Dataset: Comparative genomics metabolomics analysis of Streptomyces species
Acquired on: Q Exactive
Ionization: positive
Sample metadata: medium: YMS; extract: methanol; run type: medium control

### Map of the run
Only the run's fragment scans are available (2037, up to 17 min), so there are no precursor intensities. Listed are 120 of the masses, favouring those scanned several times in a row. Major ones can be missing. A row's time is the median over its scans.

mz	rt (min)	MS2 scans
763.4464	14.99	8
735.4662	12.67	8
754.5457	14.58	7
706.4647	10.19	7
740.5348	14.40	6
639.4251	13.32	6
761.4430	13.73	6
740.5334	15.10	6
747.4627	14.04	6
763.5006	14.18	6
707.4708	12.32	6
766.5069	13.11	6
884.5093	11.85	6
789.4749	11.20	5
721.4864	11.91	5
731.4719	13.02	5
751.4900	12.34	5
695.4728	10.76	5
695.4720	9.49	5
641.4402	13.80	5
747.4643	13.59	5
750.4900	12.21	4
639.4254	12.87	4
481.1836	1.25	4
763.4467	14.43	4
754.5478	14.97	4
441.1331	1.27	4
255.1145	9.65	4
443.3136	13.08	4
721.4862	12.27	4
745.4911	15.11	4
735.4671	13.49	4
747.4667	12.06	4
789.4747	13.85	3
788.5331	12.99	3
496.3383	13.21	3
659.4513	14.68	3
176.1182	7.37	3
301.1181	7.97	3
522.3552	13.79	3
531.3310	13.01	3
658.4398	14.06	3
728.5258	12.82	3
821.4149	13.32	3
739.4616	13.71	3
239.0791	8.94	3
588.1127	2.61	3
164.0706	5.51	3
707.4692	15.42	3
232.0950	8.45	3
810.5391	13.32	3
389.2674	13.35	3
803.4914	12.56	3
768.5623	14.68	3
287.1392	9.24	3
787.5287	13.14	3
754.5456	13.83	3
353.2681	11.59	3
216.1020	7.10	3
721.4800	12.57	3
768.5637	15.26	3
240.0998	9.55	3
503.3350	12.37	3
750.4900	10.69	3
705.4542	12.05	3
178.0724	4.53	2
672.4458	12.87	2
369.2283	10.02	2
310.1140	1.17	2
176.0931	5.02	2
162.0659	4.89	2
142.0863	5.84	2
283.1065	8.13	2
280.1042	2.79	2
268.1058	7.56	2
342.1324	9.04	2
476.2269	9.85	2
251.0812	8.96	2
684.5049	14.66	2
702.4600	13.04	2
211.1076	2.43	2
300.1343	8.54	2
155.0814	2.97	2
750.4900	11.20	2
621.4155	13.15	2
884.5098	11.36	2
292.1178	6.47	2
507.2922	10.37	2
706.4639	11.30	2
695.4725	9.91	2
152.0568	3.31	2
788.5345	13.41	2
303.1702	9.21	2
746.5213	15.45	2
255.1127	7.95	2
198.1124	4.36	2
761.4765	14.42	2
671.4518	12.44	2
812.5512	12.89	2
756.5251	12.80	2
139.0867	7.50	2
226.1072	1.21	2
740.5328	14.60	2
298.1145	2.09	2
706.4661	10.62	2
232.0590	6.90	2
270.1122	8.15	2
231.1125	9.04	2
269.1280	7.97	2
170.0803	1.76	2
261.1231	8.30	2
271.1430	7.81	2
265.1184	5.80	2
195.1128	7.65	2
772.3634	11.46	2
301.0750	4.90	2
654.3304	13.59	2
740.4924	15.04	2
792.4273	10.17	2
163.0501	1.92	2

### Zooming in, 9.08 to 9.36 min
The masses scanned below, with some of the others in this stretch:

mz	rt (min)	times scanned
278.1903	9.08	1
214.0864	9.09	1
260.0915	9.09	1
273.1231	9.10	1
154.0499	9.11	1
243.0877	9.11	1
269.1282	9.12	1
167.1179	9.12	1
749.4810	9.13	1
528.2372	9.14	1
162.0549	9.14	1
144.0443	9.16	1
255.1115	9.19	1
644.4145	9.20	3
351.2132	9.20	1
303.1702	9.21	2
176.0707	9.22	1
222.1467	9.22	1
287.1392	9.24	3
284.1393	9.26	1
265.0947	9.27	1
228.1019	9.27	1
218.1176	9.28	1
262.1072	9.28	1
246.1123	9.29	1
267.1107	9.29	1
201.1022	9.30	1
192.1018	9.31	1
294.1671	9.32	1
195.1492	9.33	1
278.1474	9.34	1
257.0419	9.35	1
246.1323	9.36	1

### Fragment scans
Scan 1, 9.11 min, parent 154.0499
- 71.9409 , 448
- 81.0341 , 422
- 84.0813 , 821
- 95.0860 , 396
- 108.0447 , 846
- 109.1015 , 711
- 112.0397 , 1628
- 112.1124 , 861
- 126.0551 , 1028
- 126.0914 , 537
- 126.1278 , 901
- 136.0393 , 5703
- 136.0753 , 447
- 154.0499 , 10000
Likely formula C7H7NO3 ([M+H]+, ion C7H8NO3+).
Peaks:
  81.0341 = C5H5O+
  108.0447 = C6H6NO+
  112.0397 = C5H6NO2+
  126.0551 = C6H8NO2+
  136.0393 = C7H6NO2+
  154.0499 = C7H8NO3+ (precursor)
Chance of each structure for C7H7NO3 [M+H]+:
  5-Aminosalicylic acid, Nc1ccc(O)c(C(=O)O)c1 (0.23)
  2-Amino-5-hydroxybenzoic acid, Nc1ccc(O)cc1C(=O)O (0.09)
  3-Hydroxyanthranilic acid, Nc1c(O)cccc1C(=O)O (0.05)
  none of these (0.63)

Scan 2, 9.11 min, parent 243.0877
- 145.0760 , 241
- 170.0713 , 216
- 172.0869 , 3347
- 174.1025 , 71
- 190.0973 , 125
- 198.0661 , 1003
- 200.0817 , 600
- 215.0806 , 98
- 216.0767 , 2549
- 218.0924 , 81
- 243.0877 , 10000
Level 2: lumichrome | C12H10N4O2 | [M+H]+ | Cc1cc2nc3[nH]c(=O)[nH]c(=O)c3nc2cc1C.
Peaks:
  145.0760 = C9H9N2+
  170.0713 = C10H8N3+
  172.0869 = C10H10N3+
  198.0661 = C11H8N3O+
  200.0817 = C11H10N3O+
  216.0767 = C11H10N3O2+
  243.0877 = C12H11N4O2+ (precursor)

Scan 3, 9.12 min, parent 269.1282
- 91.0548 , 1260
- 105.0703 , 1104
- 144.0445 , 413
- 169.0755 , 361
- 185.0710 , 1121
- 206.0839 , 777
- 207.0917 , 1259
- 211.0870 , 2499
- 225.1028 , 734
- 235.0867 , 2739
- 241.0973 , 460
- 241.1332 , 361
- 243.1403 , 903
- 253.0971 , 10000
Tentative composition C16H17N2O2+. This ion alone may not settle the call.
Peaks:
  91.0548 = C7H7+
  105.0703 = C8H9+
  144.0445 = C9H6NO+
  185.0710 = C11H9N2O+
  207.0917 = C14H11N2+
  211.0870 = C13H11N2O+
  225.1028 = C14H13N2O+
  235.0867 = C15H11N2O+
  241.0973 = C14H13N2O2+
  253.0971 = C15H13N2O2+

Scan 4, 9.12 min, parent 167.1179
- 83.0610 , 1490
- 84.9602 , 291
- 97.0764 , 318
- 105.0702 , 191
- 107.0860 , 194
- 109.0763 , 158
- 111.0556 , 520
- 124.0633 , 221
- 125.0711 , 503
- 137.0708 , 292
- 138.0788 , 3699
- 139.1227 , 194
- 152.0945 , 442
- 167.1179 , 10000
Likely formula C9H14N2O ([M+H]+, ion C9H15N2O+).
Peaks:
  83.0610 = C4H7N2+
  97.0764 = C5H9N2+
  105.0702 = C8H9+
  107.0860 = C8H11+
  109.0763 = C6H9N2+
  111.0556 = C5H7N2O+
  125.0711 = C6H9N2O+
  137.0708 = C7H9N2O+
  138.0788 = C7H10N2O+•
  139.1227 = C8H15N2+
  152.0945 = C8H12N2O+•
  167.1179 = C9H15N2O+ (precursor)
Chance of each structure for C9H14N2O [M+H]+:
  CCC(C)c1nccnc1OC (0.25)
  CCC(C)c1cnc(C)c(O)n1 (in silico) (0.03)
  CCC(C)c1ncc(C)[nH]c1=O (in silico) (0.03)
  none of these (0.69)

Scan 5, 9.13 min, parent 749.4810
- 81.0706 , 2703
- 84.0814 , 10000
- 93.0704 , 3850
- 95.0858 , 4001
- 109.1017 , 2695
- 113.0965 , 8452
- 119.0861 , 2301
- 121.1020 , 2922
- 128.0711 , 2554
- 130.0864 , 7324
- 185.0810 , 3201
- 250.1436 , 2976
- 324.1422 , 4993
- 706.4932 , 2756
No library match. No confident formula. By mass alone: 130.0864 C6H12NO2+, 128.0711 C6H10NO2+, 119.0861 C9H11+, 113.0965 C7H13O+, 109.1017 C8H13+, 95.0858 C7H11+, 93.0704 C7H9+, 84.0814 C5H10N+.

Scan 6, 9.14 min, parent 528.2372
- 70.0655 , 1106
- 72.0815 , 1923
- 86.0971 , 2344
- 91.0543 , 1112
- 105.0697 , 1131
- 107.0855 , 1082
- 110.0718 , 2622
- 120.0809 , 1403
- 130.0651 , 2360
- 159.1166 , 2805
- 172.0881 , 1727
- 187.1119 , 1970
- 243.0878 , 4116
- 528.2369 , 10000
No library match. No confident formula. By mass alone: 159.1166 C12H15+, 130.0651 C9H8N+, 120.0809 C8H10N+, 110.0718 C5H8N3+, 107.0855 C8H11+, 105.0697 C8H9+, 91.0543 C7H7+, 70.0655 C4H8N+.

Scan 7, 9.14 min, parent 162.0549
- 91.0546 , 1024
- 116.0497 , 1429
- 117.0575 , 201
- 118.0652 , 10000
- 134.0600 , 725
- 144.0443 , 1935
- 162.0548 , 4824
Neutral formula C9H7NO2 ([M+H]+); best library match Indole-3-carboxylic acid, SMILES O=C(O)c1c[nH]c2ccccc12.
Peaks:
  91.0546 = C7H7+
  116.0497 = C8H6N+
  118.0652 = C8H8N+
  134.0600 = C8H8NO+
  144.0443 = C9H6NO+
  162.0548 = C9H8NO2+ (precursor)

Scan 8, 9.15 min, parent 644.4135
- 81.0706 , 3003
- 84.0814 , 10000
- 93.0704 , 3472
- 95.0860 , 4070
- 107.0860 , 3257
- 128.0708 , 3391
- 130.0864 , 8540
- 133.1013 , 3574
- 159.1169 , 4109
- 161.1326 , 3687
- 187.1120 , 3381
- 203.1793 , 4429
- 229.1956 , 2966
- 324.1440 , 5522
The ion is C37H58NO8+.
Peaks:
  81.0706 = C6H9+
  84.0814 = C5H10N+
  93.0704 = C7H9+
  95.0860 = C7H11+
  107.0860 = C8H11+
  128.0708 = C6H10NO2+
  130.0864 = C6H12NO2+
  133.1013 = C10H13+
  159.1169 = C12H15+
  161.1326 = C12H17+
  187.1120 = C13H15O+
  203.1793 = C15H23+
  229.1956 = C17H25+
  324.1440 = C16H22NO6+

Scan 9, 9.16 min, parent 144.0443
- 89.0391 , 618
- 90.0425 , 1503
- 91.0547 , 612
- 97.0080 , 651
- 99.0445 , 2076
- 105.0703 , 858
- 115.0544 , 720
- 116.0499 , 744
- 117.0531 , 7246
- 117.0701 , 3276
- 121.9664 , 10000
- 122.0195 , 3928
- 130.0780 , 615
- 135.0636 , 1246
The ion is C9H6NO+. This ion alone may not settle the call. Much of the strong signal is not assigned to this ion.

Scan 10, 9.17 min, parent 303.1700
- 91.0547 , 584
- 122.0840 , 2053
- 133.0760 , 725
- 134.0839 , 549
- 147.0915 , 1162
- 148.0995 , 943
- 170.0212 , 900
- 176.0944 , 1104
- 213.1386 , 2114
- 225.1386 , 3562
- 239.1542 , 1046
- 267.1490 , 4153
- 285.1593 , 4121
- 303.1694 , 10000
Likely formula C17H22N2O3 ([M+H]+, ion C17H23N2O3+).
Peaks:
  91.0547 = C7H7+
  122.0840 = C7H10N2+•
  133.0760 = C8H9N2+
  134.0839 = C8H10N2+•
  147.0915 = C9H11N2+
  148.0995 = C9H12N2+•
  176.0944 = C10H12N2O+•
  213.1386 = C14H17N2+
  225.1386 = C15H17N2+
  239.1542 = C16H19N2+
  267.1490 = C17H19N2O+
  285.1593 = C17H21N2O2+
  303.1694 = C17H23N2O3+ (precursor)

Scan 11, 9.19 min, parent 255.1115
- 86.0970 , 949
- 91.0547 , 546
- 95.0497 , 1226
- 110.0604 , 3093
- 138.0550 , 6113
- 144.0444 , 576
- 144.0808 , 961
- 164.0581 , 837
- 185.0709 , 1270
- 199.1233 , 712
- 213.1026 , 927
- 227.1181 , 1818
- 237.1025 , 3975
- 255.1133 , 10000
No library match. No confident formula. Mass differences fit H2O to 237.1025, CO to 227.1181. By mass alone: 144.0808 C10H10N+, 138.0550 C7H8NO2+, 110.0604 C6H8NO+, 95.0497 C6H7O+, 91.0547 C7H7+, 86.0970 C5H12N+.

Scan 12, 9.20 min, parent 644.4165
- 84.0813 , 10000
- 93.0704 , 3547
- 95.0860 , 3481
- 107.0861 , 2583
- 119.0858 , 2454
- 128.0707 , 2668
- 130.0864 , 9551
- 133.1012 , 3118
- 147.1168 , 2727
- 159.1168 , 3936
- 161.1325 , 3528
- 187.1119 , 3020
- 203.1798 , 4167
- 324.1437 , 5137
The ion is C37H58NO8+.
Peaks:
  84.0813 = C5H10N+
  93.0704 = C7H9+
  95.0860 = C7H11+
  107.0861 = C8H11+
  119.0858 = C9H11+
  128.0707 = C6H10NO2+
  130.0864 = C6H12NO2+
  133.1012 = C10H13+
  147.1168 = C11H15+
  159.1168 = C12H15+
  161.1325 = C12H17+
  187.1119 = C13H15O+
  203.1798 = C15H23+
  324.1437 = C16H22NO6+

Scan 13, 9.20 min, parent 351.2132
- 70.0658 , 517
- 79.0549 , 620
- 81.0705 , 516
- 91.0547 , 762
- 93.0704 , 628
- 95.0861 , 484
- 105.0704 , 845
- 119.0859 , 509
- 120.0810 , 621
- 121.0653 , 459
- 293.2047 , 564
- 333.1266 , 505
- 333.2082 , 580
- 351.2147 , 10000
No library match. No confident formula. By mass alone: 121.0653 C8H9O+, 120.0810 C8H10N+, 119.0859 C9H11+, 105.0704 C8H9+, 95.0861 C7H11+, 93.0704 C7H9+, 91.0547 C7H7+, 81.0705 C6H9+, 79.0549 C6H7+.

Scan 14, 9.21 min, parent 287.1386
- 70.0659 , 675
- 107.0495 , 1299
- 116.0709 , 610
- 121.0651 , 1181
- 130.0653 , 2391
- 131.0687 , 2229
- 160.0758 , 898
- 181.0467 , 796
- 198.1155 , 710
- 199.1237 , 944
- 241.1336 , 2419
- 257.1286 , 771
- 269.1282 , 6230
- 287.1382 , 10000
Likely formula C16H18N2O3 ([M+H]+, ion C16H19N2O3+).
Peaks:
  70.0659 = C4H8N+
  107.0495 = C7H7O+
  116.0709 = C5H10NO2+
  121.0651 = C8H9O+
  130.0653 = C9H8N+
  160.0758 = C10H10NO+
  198.1155 = C13H14N2+•
  199.1237 = C13H15N2+
  241.1336 = C15H17N2O+
  257.1286 = C15H17N2O2+
  269.1282 = C16H17N2O2+
  287.1382 = C16H19N2O3+ (precursor)
Chance of each structure for C16H18N2O3 [M+H]+:
  OCc1ccc(CNCCc2c[nH]c3ccc(O)cc23)o1 (0.04)
  1-[3-(1H-indol-3-yl)propanoyl]pyrrolidine-2-carboxylic acid, O=C(O)C1CCCN1C(=O)CCc1c[nH]c2ccccc12 (0.04)
  CC(=O)C=C(C)NC(Cc1c[nH]c2ccccc12)C(=O)O (0.03)
  none of these (0.89)

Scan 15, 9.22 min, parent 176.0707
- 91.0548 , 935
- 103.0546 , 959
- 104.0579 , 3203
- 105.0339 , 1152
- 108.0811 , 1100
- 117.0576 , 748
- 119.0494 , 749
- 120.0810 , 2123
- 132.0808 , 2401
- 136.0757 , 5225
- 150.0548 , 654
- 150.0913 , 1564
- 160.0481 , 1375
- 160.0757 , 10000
The ion is C10H10NO2+.

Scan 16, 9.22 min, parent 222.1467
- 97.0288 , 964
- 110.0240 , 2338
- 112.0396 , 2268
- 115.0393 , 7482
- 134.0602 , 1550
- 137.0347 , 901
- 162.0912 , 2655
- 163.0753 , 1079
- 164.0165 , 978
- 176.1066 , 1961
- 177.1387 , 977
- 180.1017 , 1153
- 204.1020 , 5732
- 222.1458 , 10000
The ion is C11H21NNaO2+. This ion alone may not settle the call.

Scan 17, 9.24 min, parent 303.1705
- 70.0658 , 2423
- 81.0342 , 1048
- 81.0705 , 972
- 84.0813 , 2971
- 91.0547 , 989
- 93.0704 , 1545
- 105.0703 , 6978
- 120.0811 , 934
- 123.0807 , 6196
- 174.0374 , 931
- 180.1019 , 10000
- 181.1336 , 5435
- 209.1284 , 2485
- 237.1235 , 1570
Likely formula C17H22N2O3 ([M+H]+, ion C17H23N2O3+). A better scan would help confirm this.
Peaks:
  70.0658 = C4H8N+
  81.0342 = C5H5O+
  81.0705 = C6H9+
  84.0813 = C5H10N+
  91.0547 = C7H7+
  93.0704 = C7H9+
  105.0703 = C8H9+
  120.0811 = C8H10N+
  123.0807 = C8H11O+
  180.1019 = C10H14NO2+
  181.1336 = C10H17N2O+
  209.1284 = C11H17N2O2+
  237.1235 = C12H17N2O3+

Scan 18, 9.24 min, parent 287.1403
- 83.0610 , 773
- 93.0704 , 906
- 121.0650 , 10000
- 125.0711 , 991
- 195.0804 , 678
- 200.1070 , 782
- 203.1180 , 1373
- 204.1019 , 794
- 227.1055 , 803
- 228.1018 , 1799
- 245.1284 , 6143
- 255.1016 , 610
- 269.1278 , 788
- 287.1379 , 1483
The ion is C16H19N2O3+.
Peaks:
  83.0610 = C4H7N2+
  93.0704 = C7H9+
  121.0650 = C8H9O+
  125.0711 = C6H9N2O+
  195.0804 = C14H11O+
  200.1070 = C13H14NO+
  203.1180 = C12H15N2O+
  204.1019 = C12H14NO2+
  228.1018 = C14H14NO2+
  245.1284 = C14H17N2O2+
  287.1379 = C16H19N2O3+ (precursor)

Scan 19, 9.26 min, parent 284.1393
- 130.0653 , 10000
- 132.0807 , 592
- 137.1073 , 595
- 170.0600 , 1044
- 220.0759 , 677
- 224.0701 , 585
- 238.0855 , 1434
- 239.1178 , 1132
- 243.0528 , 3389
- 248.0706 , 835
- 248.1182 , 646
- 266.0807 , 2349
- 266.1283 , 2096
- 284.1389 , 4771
Likely cyclo(L-Trp-L-Pro), O=C1NC(Cc2c[nH]c3ccccc23)C(=O)N2CCCC12 or a close isomer (C16H17N3O2, [M+H]+).
Peaks:
  130.0653 = C9H8N+
  132.0807 = C9H10N+
  137.1073 = C8H13N2+
  170.0600 = C11H8NO+
  220.0759 = C15H10NO+
  224.0701 = C14H10NO2+
  239.1178 = C15H15N2O+
  248.1182 = C16H14N3+
  266.1283 = C16H16N3O+
  284.1389 = C16H18N3O2+ (precursor)

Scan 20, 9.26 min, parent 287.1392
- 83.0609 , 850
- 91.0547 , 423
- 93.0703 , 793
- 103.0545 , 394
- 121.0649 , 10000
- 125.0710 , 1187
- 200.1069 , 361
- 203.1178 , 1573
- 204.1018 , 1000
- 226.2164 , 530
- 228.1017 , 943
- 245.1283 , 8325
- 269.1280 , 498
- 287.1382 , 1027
The ion is C16H19N2O3+.
Peaks:
  83.0609 = C4H7N2+
  91.0547 = C7H7+
  93.0703 = C7H9+
  121.0649 = C8H9O+
  125.0710 = C6H9N2O+
  203.1178 = C12H15N2O+
  204.1018 = C12H14NO2+
  228.1017 = C14H14NO2+
  245.1283 = C14H17N2O2+
  269.1280 = C16H17N2O2+
  287.1382 = C16H19N2O3+ (precursor)

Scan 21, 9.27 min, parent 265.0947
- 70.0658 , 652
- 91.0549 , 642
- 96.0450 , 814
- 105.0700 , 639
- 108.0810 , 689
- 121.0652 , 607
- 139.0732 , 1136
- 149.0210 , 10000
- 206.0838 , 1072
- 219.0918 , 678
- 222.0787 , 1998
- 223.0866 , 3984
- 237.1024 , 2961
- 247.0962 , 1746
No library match. No confident formula. By mass alone: 121.0652 C8H9O+, 108.0810 C7H10N+, 105.0700 C8H9+, 96.0450 C5H6NO+, 91.0549 C7H7+.

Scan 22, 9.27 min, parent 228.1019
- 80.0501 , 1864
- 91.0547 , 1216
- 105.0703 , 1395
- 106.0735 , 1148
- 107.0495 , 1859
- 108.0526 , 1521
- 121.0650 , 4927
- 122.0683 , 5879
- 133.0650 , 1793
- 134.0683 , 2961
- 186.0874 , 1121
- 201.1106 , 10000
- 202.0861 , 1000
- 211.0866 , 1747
Tentative composition C14H14NO2+. This ion alone may not settle the call. Much of the strong signal is not assigned to this ion.

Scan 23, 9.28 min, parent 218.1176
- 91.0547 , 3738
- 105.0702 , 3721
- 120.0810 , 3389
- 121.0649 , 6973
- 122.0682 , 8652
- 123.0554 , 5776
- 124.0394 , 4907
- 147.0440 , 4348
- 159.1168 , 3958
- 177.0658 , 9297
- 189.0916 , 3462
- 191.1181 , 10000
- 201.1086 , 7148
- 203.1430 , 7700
Likely formula C13H15NO2 ([M+H]+, ion C13H16NO2+).
Peaks:
  91.0547 = C7H7+
  105.0702 = C8H9+
  120.0810 = C8H10N+
  121.0649 = C8H9O+
  124.0394 = C6H6NO2+
  147.0440 = C9H7O2+
  159.1168 = C12H15+
  189.0916 = C12H13O2+

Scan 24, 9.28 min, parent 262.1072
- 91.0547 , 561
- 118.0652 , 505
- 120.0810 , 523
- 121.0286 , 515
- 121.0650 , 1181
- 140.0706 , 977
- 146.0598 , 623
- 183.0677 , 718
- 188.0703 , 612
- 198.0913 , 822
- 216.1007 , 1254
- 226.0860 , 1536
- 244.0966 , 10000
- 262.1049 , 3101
Likely formula C14H15NO4 ([M+H]+, ion C14H16NO4+).
Peaks:
  91.0547 = C7H7+
  118.0652 = C8H8N+
  120.0810 = C8H10N+
  121.0286 = C7H5O2+
  121.0650 = C8H9O+
  140.0706 = C7H10NO2+
  146.0598 = C9H8NO+
  188.0703 = C11H10NO2+
  198.0913 = C13H12NO+
  226.0860 = C14H12NO2+
  244.0966 = C14H14NO3+
  262.1049 = C14H16NO4+ (precursor)

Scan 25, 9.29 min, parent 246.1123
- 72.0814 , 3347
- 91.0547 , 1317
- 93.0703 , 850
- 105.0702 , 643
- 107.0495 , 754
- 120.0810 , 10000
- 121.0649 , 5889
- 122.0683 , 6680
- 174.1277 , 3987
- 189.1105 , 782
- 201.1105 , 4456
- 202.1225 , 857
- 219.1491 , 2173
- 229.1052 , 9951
The ion is C14H16NO3+.
Peaks:
  72.0814 = C4H10N+
  91.0547 = C7H7+
  93.0703 = C7H9+
  105.0702 = C8H9+
  107.0495 = C7H7O+
  120.0810 = C8H10N+
  121.0649 = C8H9O+
  174.1277 = C12H16N+
  202.1225 = C13H16NO+

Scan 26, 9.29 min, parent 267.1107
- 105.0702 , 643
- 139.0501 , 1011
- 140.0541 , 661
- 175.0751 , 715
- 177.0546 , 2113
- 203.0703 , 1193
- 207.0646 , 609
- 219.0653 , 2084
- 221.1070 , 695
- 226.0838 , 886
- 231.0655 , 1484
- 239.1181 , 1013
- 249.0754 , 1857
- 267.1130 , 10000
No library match. No confident formula. By mass alone: 139.0501 C6H7N2O2+, 105.0702 C8H9+.

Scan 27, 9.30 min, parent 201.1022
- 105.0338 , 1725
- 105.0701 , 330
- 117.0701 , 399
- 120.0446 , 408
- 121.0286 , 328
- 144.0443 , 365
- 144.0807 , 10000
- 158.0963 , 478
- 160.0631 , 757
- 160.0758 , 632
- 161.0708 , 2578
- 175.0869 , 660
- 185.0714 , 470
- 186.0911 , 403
Tentative composition C12H13N2O+.
Peaks:
  105.0338 = C7H5O+
  120.0446 = C7H6NO+
  144.0807 = C10H10N+
  158.0963 = C11H12N+
  160.0758 = C10H10NO+
  161.0708 = C9H9N2O+
  175.0869 = C10H11N2O+
  185.0714 = C11H9N2O+

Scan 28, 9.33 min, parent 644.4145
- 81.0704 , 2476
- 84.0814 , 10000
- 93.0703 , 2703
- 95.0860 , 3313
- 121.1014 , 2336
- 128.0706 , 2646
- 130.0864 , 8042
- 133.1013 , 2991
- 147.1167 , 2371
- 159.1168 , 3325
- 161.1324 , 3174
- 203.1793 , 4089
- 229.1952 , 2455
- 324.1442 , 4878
The ion is C37H58NO8+.
Peaks:
  81.0704 = C6H9+
  84.0814 = C5H10N+
  93.0703 = C7H9+
  95.0860 = C7H11+
  121.1014 = C9H13+
  128.0706 = C6H10NO2+
  130.0864 = C6H12NO2+
  133.1013 = C10H13+
  147.1167 = C11H15+
  159.1168 = C12H15+
  161.1324 = C12H17+
  203.1793 = C15H23+
  229.1952 = C17H25+
  324.1442 = C16H22NO6+

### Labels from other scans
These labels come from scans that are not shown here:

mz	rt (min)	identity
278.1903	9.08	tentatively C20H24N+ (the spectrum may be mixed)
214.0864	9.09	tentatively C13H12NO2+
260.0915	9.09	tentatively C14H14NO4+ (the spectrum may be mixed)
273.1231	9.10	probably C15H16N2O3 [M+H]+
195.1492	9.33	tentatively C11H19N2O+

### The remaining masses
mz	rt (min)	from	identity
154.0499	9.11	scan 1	probably C7H7NO3 [M+H]+
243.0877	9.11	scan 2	putatively lumichrome, C12H10N4O2 [M+H]+
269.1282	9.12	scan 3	tentatively C16H17N2O2+
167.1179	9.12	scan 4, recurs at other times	probably C9H14N2O [M+H]+ (perhaps background, or a peak's tail)
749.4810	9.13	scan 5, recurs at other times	not assigned (perhaps background, or a peak's tail)
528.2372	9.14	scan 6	not assigned
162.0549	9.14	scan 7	putatively Indole-3-carboxylic acid, C9H7NO2 [M+H]+
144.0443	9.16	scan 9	probably C9H6NO+ (the spectrum may be mixed)
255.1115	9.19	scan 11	not assigned
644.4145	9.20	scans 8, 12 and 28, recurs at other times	C37H58NO8+ (perhaps background, or a peak's tail)
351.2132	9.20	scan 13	not assigned
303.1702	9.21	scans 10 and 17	probably C17H22N2O3 [M+H]+
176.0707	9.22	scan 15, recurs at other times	probably C10H10NO2+ (perhaps background, or a peak's tail)
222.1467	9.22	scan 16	probably C11H21NNaO2+
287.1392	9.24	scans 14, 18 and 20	probably C16H18N2O3 [M+H]+
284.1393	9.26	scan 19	likely cyclo(L-Trp-L-Pro) or an isomer, C16H17N3O2 [M+H]+
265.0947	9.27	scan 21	not assigned
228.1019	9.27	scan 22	tentatively C14H14NO2+ (the spectrum may be mixed)
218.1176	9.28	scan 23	probably C13H15NO2 [M+H]+
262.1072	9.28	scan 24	probably C14H15NO4 [M+H]+
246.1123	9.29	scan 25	C14H16NO3+
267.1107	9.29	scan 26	not assigned
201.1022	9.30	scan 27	tentatively C12H13N2O+
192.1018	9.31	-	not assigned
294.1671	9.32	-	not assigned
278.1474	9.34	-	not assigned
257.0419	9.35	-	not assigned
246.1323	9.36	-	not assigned